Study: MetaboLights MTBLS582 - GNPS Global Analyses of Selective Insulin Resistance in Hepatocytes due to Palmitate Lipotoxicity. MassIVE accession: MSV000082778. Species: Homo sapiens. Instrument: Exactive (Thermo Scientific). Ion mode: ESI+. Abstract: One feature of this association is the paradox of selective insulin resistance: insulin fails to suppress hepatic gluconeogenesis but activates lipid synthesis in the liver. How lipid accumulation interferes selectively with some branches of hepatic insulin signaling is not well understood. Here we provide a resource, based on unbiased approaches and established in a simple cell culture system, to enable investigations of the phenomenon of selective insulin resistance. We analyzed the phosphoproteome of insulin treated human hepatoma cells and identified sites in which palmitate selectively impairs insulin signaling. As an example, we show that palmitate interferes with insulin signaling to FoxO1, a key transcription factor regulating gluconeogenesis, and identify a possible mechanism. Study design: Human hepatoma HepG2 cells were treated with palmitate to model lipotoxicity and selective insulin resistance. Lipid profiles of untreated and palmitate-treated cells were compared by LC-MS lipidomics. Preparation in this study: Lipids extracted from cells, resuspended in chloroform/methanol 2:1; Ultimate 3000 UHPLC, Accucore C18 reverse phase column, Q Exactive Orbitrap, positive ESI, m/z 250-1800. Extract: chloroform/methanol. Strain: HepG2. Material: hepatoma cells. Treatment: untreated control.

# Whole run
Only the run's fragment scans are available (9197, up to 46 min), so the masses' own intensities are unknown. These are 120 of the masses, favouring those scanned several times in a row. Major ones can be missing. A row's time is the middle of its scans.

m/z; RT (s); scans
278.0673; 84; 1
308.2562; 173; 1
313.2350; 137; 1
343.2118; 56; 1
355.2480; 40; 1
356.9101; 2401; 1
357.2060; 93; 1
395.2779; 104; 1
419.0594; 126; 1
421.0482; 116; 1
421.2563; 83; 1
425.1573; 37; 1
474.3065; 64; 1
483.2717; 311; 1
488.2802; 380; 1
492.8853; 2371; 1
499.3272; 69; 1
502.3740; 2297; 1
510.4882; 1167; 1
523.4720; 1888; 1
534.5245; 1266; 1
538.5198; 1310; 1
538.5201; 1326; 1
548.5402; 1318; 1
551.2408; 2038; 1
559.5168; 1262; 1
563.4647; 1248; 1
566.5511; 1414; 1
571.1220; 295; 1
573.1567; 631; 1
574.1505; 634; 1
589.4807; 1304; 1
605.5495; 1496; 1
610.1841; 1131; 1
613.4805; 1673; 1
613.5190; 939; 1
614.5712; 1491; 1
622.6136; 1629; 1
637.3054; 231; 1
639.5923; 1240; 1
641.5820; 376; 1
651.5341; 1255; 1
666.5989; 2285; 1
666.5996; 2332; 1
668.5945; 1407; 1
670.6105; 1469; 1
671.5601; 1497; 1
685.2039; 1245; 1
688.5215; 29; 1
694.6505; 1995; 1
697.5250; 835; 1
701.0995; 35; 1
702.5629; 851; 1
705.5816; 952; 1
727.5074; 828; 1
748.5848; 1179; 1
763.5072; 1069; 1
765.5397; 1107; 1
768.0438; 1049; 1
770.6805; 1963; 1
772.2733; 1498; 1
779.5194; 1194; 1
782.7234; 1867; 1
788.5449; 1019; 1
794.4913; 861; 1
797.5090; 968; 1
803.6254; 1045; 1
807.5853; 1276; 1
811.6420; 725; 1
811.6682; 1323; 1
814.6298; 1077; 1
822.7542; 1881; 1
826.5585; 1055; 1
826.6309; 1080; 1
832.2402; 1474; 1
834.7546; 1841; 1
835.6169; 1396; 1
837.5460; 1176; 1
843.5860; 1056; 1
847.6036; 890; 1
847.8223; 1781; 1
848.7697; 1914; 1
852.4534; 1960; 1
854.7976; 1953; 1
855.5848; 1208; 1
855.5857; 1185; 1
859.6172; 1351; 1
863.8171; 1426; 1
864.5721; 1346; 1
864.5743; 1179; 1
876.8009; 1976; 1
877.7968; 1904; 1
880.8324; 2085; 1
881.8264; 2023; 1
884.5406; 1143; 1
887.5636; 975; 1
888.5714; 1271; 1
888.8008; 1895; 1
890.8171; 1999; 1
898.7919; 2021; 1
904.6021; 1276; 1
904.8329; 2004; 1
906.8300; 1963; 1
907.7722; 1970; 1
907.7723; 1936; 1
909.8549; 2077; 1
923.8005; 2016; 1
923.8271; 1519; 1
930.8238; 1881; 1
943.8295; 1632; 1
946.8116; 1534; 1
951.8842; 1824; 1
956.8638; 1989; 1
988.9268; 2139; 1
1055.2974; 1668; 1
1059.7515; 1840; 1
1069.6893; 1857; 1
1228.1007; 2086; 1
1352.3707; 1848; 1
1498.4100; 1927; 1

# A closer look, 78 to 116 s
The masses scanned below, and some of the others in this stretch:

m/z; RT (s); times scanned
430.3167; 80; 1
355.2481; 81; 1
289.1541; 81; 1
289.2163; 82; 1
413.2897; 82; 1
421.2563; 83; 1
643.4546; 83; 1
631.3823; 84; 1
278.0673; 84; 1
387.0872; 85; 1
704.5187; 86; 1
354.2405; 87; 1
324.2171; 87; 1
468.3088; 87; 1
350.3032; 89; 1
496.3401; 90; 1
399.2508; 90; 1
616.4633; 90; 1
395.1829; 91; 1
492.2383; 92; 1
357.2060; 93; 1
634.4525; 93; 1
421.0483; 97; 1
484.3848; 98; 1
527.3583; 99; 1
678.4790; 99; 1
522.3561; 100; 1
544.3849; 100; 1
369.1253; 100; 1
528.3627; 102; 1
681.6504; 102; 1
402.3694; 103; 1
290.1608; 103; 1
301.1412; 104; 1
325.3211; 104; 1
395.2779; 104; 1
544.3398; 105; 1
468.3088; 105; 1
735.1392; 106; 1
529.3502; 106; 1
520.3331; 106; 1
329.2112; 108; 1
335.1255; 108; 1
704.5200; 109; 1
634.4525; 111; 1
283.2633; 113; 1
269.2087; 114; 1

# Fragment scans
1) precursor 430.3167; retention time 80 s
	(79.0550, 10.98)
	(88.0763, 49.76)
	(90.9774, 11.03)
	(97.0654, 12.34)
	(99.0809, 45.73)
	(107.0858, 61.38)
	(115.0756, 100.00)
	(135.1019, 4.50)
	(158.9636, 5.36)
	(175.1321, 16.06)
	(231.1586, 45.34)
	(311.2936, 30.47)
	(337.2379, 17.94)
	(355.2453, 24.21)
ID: Formula candidates: C23H44NO6+, score 0.58. If C23H44NO6+: assigned ions: 337.2379 C20H33O4+, 135.1019 C6H15O3+, 115.0756 C6H11O2+, 107.0858 C8H11+, 99.0809 C6H11O+, 97.0654 C6H9O+, 88.0763 C4H10NO+, 79.0550 C6H7+. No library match.

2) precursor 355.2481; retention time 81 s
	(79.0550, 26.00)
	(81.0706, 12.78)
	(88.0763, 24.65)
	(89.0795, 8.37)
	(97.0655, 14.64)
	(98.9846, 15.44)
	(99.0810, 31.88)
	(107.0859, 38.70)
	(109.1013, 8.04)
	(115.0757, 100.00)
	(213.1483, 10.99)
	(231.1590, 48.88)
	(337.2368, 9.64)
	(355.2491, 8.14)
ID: Best ion formula, uncertain: C20H35O5+.
Peak assignments: m/z 79.0550 C6H7+; m/z 81.0706 C6H9+; m/z 97.0655 C6H9O+; m/z 99.0810 C6H11O+; m/z 107.0859 C8H11+; m/z 109.1013 C8H13+; m/z 115.0757 C6H11O2+; m/z 231.1590 C12H23O4+ (loss of C8H12O); m/z 355.2491 C20H35O5+ (precursor)

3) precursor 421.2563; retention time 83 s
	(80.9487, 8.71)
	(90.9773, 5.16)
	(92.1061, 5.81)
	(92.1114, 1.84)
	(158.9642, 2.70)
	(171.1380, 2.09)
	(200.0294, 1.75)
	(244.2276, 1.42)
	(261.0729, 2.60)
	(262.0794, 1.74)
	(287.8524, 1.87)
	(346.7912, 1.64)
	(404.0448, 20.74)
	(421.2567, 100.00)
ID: Best ion formula, uncertain: C20H33N6O4+. The call may need more than this one scan.

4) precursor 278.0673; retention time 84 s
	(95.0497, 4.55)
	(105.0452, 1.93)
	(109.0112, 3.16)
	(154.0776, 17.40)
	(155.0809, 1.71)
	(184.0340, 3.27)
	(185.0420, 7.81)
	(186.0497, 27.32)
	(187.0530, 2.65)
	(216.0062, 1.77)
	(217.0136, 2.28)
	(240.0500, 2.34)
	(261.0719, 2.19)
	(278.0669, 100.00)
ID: Small ions: 95.0497 C6H7O+. Formula: undetermined. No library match.

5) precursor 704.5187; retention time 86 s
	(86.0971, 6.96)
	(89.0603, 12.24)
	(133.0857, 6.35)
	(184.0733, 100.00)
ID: C38H75NO8P+; most likely C38H74NO8P as [M+H]+. No structure assigned. Likely class: Glycerophospholipids.
Peak assignments: m/z 86.0971 C5H12N+; m/z 184.0733 C5H15NO4P+

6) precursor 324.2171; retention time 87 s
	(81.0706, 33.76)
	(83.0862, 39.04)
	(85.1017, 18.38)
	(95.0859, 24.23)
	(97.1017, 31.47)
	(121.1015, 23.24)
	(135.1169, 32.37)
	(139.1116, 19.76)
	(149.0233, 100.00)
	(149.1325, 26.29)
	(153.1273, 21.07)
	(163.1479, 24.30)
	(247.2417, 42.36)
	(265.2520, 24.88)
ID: Composition C18H30NO4+; not identified further.
Peak assignments: m/z 81.0706 C6H9+; m/z 83.0862 C6H11+; m/z 85.1017 C6H13+; m/z 95.0859 C7H11+; m/z 97.1017 C7H13+; m/z 121.1015 C9H13+; m/z 135.1169 C10H15+ (loss of C8H15NO4); m/z 139.1116 C9H15O+ (loss of C9H15NO3); m/z 149.0233 C8H5O3+; m/z 149.1325 C11H17+ (loss of C7H13NO4); m/z 153.1273 C10H17O+ (loss of C8H13NO3); m/z 163.1479 C12H19+ (loss of C6H11NO4)
Structure candidates for C18H26O4 [M+NH4]+, most likely first: Dipentyl phthalate, CCCCCOC(=O)c1ccccc1C(=O)OCCCCC 0.30; none of these 0.70

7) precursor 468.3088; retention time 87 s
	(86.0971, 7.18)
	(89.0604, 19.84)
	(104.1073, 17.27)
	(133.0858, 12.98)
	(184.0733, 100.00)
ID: Fragments are those of a lysophosphatidylcholine. Mass fits LPC 14:0, C22H46NO7P, as [M+H]+.
Peak assignments: m/z 86.0971 C5H12N+; m/z 89.0604 C4H9O2+; m/z 104.1073 C5H14NO+; m/z 133.0858 C6H13O3+; m/z 184.0733 C5H15NO4P+

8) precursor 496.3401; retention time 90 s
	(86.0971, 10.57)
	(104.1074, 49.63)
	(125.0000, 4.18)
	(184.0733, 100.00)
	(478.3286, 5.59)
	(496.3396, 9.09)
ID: [M+H]+ of LPC 16:0, C24H50NO7P (rule-based lipid annotation).
Peak assignments: m/z 86.0971 C5H12N+; m/z 104.1074 C5H14NO+; m/z 125.0000 C2H6O4P+; m/z 184.0733 C5H15NO4P+; m/z 496.3396 C24H51NO7P+ (precursor)

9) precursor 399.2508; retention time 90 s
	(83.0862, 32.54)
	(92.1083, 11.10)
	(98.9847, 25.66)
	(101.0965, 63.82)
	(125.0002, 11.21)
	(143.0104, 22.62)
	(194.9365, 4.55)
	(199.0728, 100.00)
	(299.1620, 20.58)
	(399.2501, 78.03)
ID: Likely Tri(butoxyethyl)phosphate, CCCCOCCOP(=O)(OCCOCCCC)OCCOCCCC (C18H39O7P, [M+H]+). Likely class: Organic phosphoric acids and derivatives.
Peak assignments: m/z 83.0862 C6H11+; m/z 98.9847 H4O4P+; m/z 101.0965 C6H13O+; m/z 125.0002 C2H6O4P+; m/z 143.0104 C2H8O5P+; m/z 199.0728 C6H16O5P+; m/z 299.1620 C12H28O6P+ (loss of C6H12O); m/z 399.2501 C18H40O7P+ (precursor)
Structure candidates for C18H39O7P [M+H]+, most likely first: Tri(butoxyethyl)phosphate, CCCCOCCOP(=O)(OCCOCCCC)OCCOCCCC 0.88; none of these 0.12

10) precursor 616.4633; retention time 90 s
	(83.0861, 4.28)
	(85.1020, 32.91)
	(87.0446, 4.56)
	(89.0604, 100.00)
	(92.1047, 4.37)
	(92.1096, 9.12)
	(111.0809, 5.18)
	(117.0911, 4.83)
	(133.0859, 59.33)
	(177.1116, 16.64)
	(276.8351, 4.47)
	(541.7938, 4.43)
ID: [M+NH4]+ of C30H62O11; a weak lead is CCCCCCCCCCOCCOCCOCCOCCOCCOCCOCCOCCOCCOCCO or something close to it. Likely class: Organooxygen compounds.
Peak assignments: m/z 83.0861 C6H11+; m/z 85.1020 C6H13+; m/z 87.0446 C4H7O2+; m/z 89.0604 C4H9O2+; m/z 111.0809 C7H11O+; m/z 117.0911 C6H13O2+; m/z 133.0859 C6H13O3+
Structure candidates for C30H62O11 [M+NH4]+, most likely first: CCCCCCCCCCOCCOCCOCCOCCOCCOCCOCCOCCOCCOCCO 0.36; none of these 0.64

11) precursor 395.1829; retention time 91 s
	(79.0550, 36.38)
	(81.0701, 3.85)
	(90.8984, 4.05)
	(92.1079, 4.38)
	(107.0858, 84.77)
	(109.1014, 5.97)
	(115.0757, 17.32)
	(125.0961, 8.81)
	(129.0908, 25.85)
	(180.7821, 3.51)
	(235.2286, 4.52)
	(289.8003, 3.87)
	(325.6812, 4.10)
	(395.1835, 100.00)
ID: Best ion formula, uncertain: C22H28NaO5+. A better scan would help confirm this.
Peak assignments: m/z 79.0550 C6H7+; m/z 81.0701 C6H9+; m/z 107.0858 C8H11+; m/z 109.1014 C8H13+; m/z 115.0757 C6H11O2+; m/z 125.0961 C8H13O+; m/z 129.0908 C7H13O2+; m/z 395.1835 C22H28NaO5+ (precursor)
Structure candidates for C22H28O5 [M+Na]+, most likely first: Prednylidene, C=C1CC2C3CCC4=CC(=O)C=CC4(C)C3C(O)CC2(C)C1(O)C(=O)CO 0.12; none of these 0.88

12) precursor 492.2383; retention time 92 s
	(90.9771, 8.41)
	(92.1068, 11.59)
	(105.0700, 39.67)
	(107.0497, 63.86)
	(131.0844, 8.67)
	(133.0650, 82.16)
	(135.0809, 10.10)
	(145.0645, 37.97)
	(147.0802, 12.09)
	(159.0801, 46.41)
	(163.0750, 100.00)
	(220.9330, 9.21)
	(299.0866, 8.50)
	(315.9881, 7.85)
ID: Small ions: 135.0809 C9H11O+, 107.0497 C7H7O+, 105.0700 C8H9+. Formula: undetermined. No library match.

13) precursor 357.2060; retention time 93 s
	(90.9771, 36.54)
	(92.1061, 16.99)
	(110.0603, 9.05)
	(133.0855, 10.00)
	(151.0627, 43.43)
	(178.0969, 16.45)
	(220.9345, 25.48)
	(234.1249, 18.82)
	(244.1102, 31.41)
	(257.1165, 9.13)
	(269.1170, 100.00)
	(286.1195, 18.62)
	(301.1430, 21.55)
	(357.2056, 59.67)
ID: Best ion formula, uncertain: C22H29O4+.

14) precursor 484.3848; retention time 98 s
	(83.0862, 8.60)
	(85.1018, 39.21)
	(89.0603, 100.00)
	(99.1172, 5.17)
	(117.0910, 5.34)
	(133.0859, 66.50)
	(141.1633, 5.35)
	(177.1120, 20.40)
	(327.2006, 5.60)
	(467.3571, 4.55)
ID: [M+NH4]+ of C24H50O8; a weak lead is CCCCCCCCCCOCCOCCOCCOCCOCCOCCOCCO or something close to it. Likely class: Organooxygen compounds.
Peak assignments: m/z 83.0862 C6H11+; m/z 85.1018 C6H13+; m/z 89.0603 C4H9O2+; m/z 99.1172 C7H15+; m/z 117.0910 C6H13O2+; m/z 133.0859 C6H13O3+; m/z 177.1120 C8H17O4+

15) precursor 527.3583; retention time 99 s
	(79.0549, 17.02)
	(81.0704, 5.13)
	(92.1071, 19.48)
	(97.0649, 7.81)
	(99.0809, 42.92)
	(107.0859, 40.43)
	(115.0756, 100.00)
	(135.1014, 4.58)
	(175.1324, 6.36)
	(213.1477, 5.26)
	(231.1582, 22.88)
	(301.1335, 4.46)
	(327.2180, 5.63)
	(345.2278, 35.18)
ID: Small ions: 115.0756 C6H11O2+, 107.0859 C8H11+, 99.0809 C6H11O+, 97.0649 C6H9O+, 81.0704 C6H9+, 79.0549 C6H7+. Formula: undetermined. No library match.

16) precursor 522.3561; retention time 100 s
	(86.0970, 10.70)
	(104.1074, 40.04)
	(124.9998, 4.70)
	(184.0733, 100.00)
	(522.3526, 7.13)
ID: Lipid: LPC 18:1 (C26H52NO7P, [M+H]+).
Peak assignments: m/z 86.0970 C5H12N+; m/z 104.1074 C5H14NO+; m/z 124.9998 C2H6O4P+; m/z 184.0733 C5H15NO4P+; m/z 522.3526 C26H53NO7P+ (precursor)

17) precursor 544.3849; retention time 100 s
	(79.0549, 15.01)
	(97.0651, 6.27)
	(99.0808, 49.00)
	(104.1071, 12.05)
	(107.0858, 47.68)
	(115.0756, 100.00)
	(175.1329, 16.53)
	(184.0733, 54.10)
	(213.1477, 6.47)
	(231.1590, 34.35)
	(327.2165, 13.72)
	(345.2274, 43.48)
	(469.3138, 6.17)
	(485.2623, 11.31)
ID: Small ions: 115.0756 C6H11O2+, 107.0858 C8H11+, 104.1071 C5H14NO+, 99.0808 C6H11O+, 97.0651 C6H9O+, 79.0549 C6H7+. Formula: undetermined. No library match.

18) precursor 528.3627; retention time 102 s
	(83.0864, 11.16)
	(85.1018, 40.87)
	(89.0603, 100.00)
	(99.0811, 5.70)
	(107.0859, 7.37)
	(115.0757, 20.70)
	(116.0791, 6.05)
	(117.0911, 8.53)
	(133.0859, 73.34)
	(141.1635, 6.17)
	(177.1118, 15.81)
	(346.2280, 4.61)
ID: Small ions: 117.0911 C6H13O2+, 115.0757 C6H11O2+, 107.0859 C8H11+, 99.0811 C6H11O+, 89.0603 C4H9O2+, 85.1018 C6H13+, 83.0864 C6H11+. Formula: undetermined. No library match.

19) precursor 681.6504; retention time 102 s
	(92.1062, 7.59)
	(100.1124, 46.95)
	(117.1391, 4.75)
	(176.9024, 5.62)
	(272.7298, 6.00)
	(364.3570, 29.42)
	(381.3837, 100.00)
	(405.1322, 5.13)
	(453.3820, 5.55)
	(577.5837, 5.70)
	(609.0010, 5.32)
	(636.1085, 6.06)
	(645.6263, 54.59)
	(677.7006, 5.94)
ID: Composition C42H85N2O4+; not identified further.

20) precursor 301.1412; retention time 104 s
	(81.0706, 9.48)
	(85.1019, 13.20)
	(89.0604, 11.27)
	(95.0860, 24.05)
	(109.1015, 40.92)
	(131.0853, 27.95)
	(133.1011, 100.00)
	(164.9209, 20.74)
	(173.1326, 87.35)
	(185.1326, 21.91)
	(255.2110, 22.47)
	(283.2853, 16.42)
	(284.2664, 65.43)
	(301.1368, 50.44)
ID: Small ions: 173.1326 C13H17+, 109.1015 C8H13+, 95.0860 C7H11+, 89.0604 C4H9O2+, 85.1019 C6H13+, 81.0706 C6H9+. Formula: undetermined. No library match.

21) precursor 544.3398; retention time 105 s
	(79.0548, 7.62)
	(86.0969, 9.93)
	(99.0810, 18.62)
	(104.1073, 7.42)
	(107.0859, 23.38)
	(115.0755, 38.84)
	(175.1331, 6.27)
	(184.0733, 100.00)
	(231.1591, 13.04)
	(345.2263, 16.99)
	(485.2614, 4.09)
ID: Level 3: LPC 20:4 | C28H50NO7P | [M+H]+.
Peak assignments: m/z 79.0548 C6H7+; m/z 86.0969 C5H12N+; m/z 99.0810 C6H11O+; m/z 104.1073 C5H14NO+; m/z 107.0859 C8H11+; m/z 115.0755 C6H11O2+; m/z 175.1331 C9H19O3+; m/z 184.0733 C5H15NO4P+; m/z 231.1591 C12H23O4+

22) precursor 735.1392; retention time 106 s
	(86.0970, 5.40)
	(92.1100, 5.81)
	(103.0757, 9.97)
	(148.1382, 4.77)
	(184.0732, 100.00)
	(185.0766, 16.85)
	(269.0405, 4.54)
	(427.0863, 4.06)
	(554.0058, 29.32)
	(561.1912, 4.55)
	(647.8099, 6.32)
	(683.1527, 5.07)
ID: Small ions: 103.0757 C5H11O2+, 86.0970 C5H12N+. Formula: undetermined. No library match.

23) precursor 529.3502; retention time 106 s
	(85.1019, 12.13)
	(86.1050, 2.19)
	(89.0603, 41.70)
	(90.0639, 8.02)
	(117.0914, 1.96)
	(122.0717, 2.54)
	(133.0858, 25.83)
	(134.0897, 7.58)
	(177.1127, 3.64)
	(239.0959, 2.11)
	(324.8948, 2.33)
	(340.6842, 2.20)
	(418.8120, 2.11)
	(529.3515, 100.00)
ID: Small ions: 122.0717 C6H8N3+, 89.0603 C4H9O2+, 85.1019 C6H13+. Formula: undetermined. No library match.

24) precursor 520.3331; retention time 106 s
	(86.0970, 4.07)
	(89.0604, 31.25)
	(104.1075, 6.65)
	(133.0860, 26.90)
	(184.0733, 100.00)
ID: Small ions: 133.0860 C6H13O3+, 104.1075 C5H14NO+, 89.0604 C4H9O2+. Formula: undetermined. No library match.

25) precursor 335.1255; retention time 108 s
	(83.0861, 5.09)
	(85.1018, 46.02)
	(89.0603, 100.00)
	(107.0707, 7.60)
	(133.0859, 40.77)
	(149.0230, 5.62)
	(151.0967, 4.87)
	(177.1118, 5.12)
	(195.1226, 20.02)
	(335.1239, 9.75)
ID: [M+Na]+ of C19H20O4; a weak lead is c1cc(OCC2CO2)ccc1Cc1ccc(OCC2CO2)cc1 or something close to it. This ion alone may not settle the call.
Peak assignments: m/z 83.0861 C6H11+; m/z 85.1018 C6H13+; m/z 107.0707 C4H11O3+; m/z 149.0230 C8H5O3+ (loss of C11H15NaO); m/z 335.1239 C19H20NaO4+ (precursor)

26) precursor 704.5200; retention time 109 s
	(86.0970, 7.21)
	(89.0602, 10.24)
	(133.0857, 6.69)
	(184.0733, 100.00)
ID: [M+H]+ of PC 30:1, C38H74NO8P (rule-based lipid annotation).
Peak assignments: m/z 86.0970 C5H12N+; m/z 184.0733 C5H15NO4P+

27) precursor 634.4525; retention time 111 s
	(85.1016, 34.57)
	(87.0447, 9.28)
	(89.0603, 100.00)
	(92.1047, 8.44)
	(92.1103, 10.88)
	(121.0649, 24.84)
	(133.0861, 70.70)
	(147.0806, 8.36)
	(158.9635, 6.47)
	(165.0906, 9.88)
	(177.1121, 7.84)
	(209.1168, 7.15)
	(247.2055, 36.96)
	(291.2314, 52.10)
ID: Tentatively Nonoxynol-9, CCCCCCCCCc1ccc(OCCOCCOCCOCCOCCOCCOCCOCCOCCO)cc1 (C33H60O10, [M+NH4]+).
Peak assignments: m/z 85.1016 C6H13+; m/z 87.0447 C4H7O2+; m/z 89.0603 C4H9O2+; m/z 121.0649 C8H9O+; m/z 133.0861 C6H13O3+; m/z 147.0806 C10H11O+; m/z 165.0906 C10H13O2+; m/z 177.1121 C8H17O4+
Structure candidates for C33H60O10 [M+NH4]+, most likely first: Nonoxynol-9, CCCCCCCCCc1ccc(OCCOCCOCCOCCOCCOCCOCCOCCOCCO)cc1 0.52; CCCCCCC(C)(C)c1ccc(OCCOCCOCCOCCOCCOCCOCCOCCOCCO)cc1 0.08; CCC(C)CC(C)(CC)c1ccc(OCCOCCOCCOCCOCCOCCOCCOCCOCCO)cc1 0.06; CCC(C)CCC(CC)c1ccc(OCCOCCOCCOCCOCCOCCOCCOCCOCCO)cc1 0.06; none of these 0.28

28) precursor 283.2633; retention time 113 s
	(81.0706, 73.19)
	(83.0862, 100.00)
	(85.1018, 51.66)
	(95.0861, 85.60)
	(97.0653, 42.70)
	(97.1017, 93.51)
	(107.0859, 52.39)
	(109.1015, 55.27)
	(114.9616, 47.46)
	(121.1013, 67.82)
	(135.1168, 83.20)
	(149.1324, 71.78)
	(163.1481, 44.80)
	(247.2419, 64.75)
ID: Composition C18H35O2+; not identified further.
Peak assignments: m/z 81.0706 C6H9+; m/z 83.0862 C6H11+; m/z 85.1018 C6H13+ (loss of C12H22O2); m/z 95.0861 C7H11+ (loss of C11H24O2); m/z 97.0653 C6H9O+ (loss of C12H26O); m/z 97.1017 C7H13+ (loss of C11H22O2); m/z 107.0859 C8H11+; m/z 109.1015 C8H13+ (loss of C10H22O2); m/z 121.1013 C9H13+; m/z 135.1168 C10H15+; m/z 149.1324 C11H17+

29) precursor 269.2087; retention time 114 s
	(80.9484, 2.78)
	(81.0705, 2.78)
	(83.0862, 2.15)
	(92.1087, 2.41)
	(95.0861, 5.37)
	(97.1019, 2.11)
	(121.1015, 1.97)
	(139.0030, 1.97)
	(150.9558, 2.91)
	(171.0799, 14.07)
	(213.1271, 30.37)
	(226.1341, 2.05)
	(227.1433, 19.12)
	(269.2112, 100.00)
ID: Formula: undetermined. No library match.

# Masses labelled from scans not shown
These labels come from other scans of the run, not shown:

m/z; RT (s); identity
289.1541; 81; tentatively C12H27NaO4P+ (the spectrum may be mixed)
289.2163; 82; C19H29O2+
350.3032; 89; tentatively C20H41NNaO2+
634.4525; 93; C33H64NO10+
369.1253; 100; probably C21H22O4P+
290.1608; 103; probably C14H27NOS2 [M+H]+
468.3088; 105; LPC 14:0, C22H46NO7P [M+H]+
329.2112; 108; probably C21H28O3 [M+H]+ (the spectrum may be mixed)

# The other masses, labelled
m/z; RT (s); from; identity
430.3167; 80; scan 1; no label
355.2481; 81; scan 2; tentatively C20H35O5+
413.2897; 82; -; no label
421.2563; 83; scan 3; tentatively C20H33N6O4+
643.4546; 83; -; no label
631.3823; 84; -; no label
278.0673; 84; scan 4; no label
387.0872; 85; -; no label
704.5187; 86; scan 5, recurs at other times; probably C38H74NO8P [M+H]+ (perhaps background, or a peak's tail)
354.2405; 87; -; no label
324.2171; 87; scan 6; C18H30NO4+
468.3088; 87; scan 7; LPC 14:0, C22H46NO7P [M+H]+
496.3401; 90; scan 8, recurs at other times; LPC 16:0, C24H50NO7P [M+H]+ (perhaps background, or a peak's tail)
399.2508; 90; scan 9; likely Tri(butoxyethyl)phosphate, C18H39O7P [M+H]+, usually a lab contaminant
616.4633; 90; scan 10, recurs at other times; tentatively CCCCCCCCCCOCCOCCOCCOCCOCCOCCOCCOCCOCCOCCO or an isomer, C30H62O11 [M+NH4]+, usually a lab contaminant (perhaps background, or a peak's tail)
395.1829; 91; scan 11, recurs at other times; tentatively C22H28NaO5+ (perhaps background, or a peak's tail)
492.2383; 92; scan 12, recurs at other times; no label (perhaps background, or a peak's tail)
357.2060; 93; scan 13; tentatively C22H29O4+
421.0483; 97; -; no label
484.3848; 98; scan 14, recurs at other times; tentatively CCCCCCCCCCOCCOCCOCCOCCOCCOCCOCCO or an isomer, C24H50O8 [M+NH4]+, usually a lab contaminant (perhaps background, or a peak's tail)
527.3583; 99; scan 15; no label
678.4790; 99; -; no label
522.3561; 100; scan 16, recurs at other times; LPC 18:1, C26H52NO7P [M+H]+ (perhaps background, or a peak's tail)
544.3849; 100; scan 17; no label
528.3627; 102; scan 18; no label
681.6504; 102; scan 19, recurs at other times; probably C42H85N2O4+ (perhaps background, or a peak's tail)
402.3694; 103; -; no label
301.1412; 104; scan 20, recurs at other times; no label (perhaps background, or a peak's tail)
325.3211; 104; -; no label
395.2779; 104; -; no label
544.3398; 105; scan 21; LPC 20:4, C28H50NO7P [M+H]+
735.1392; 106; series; probably an ethoxylated polymer, in a series 44.026 Da apart in neutral mass
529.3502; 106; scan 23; no label
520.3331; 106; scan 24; no label
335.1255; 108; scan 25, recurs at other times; tentatively c1cc(OCC2CO2)ccc1Cc1ccc(OCC2CO2)cc1 or an isomer, C19H20O4 [M+Na]+, usually a lab contaminant (perhaps background, or a peak's tail)
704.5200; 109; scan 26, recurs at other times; PC 30:1, C38H74NO8P [M+H]+ (perhaps background, or a peak's tail)
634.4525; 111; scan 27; tentatively Nonoxynol-9, C33H60O10 [M+NH4]+, usually a lab contaminant
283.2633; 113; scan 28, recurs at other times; C18H35O2+ (perhaps background, or a peak's tail)
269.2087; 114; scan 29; no label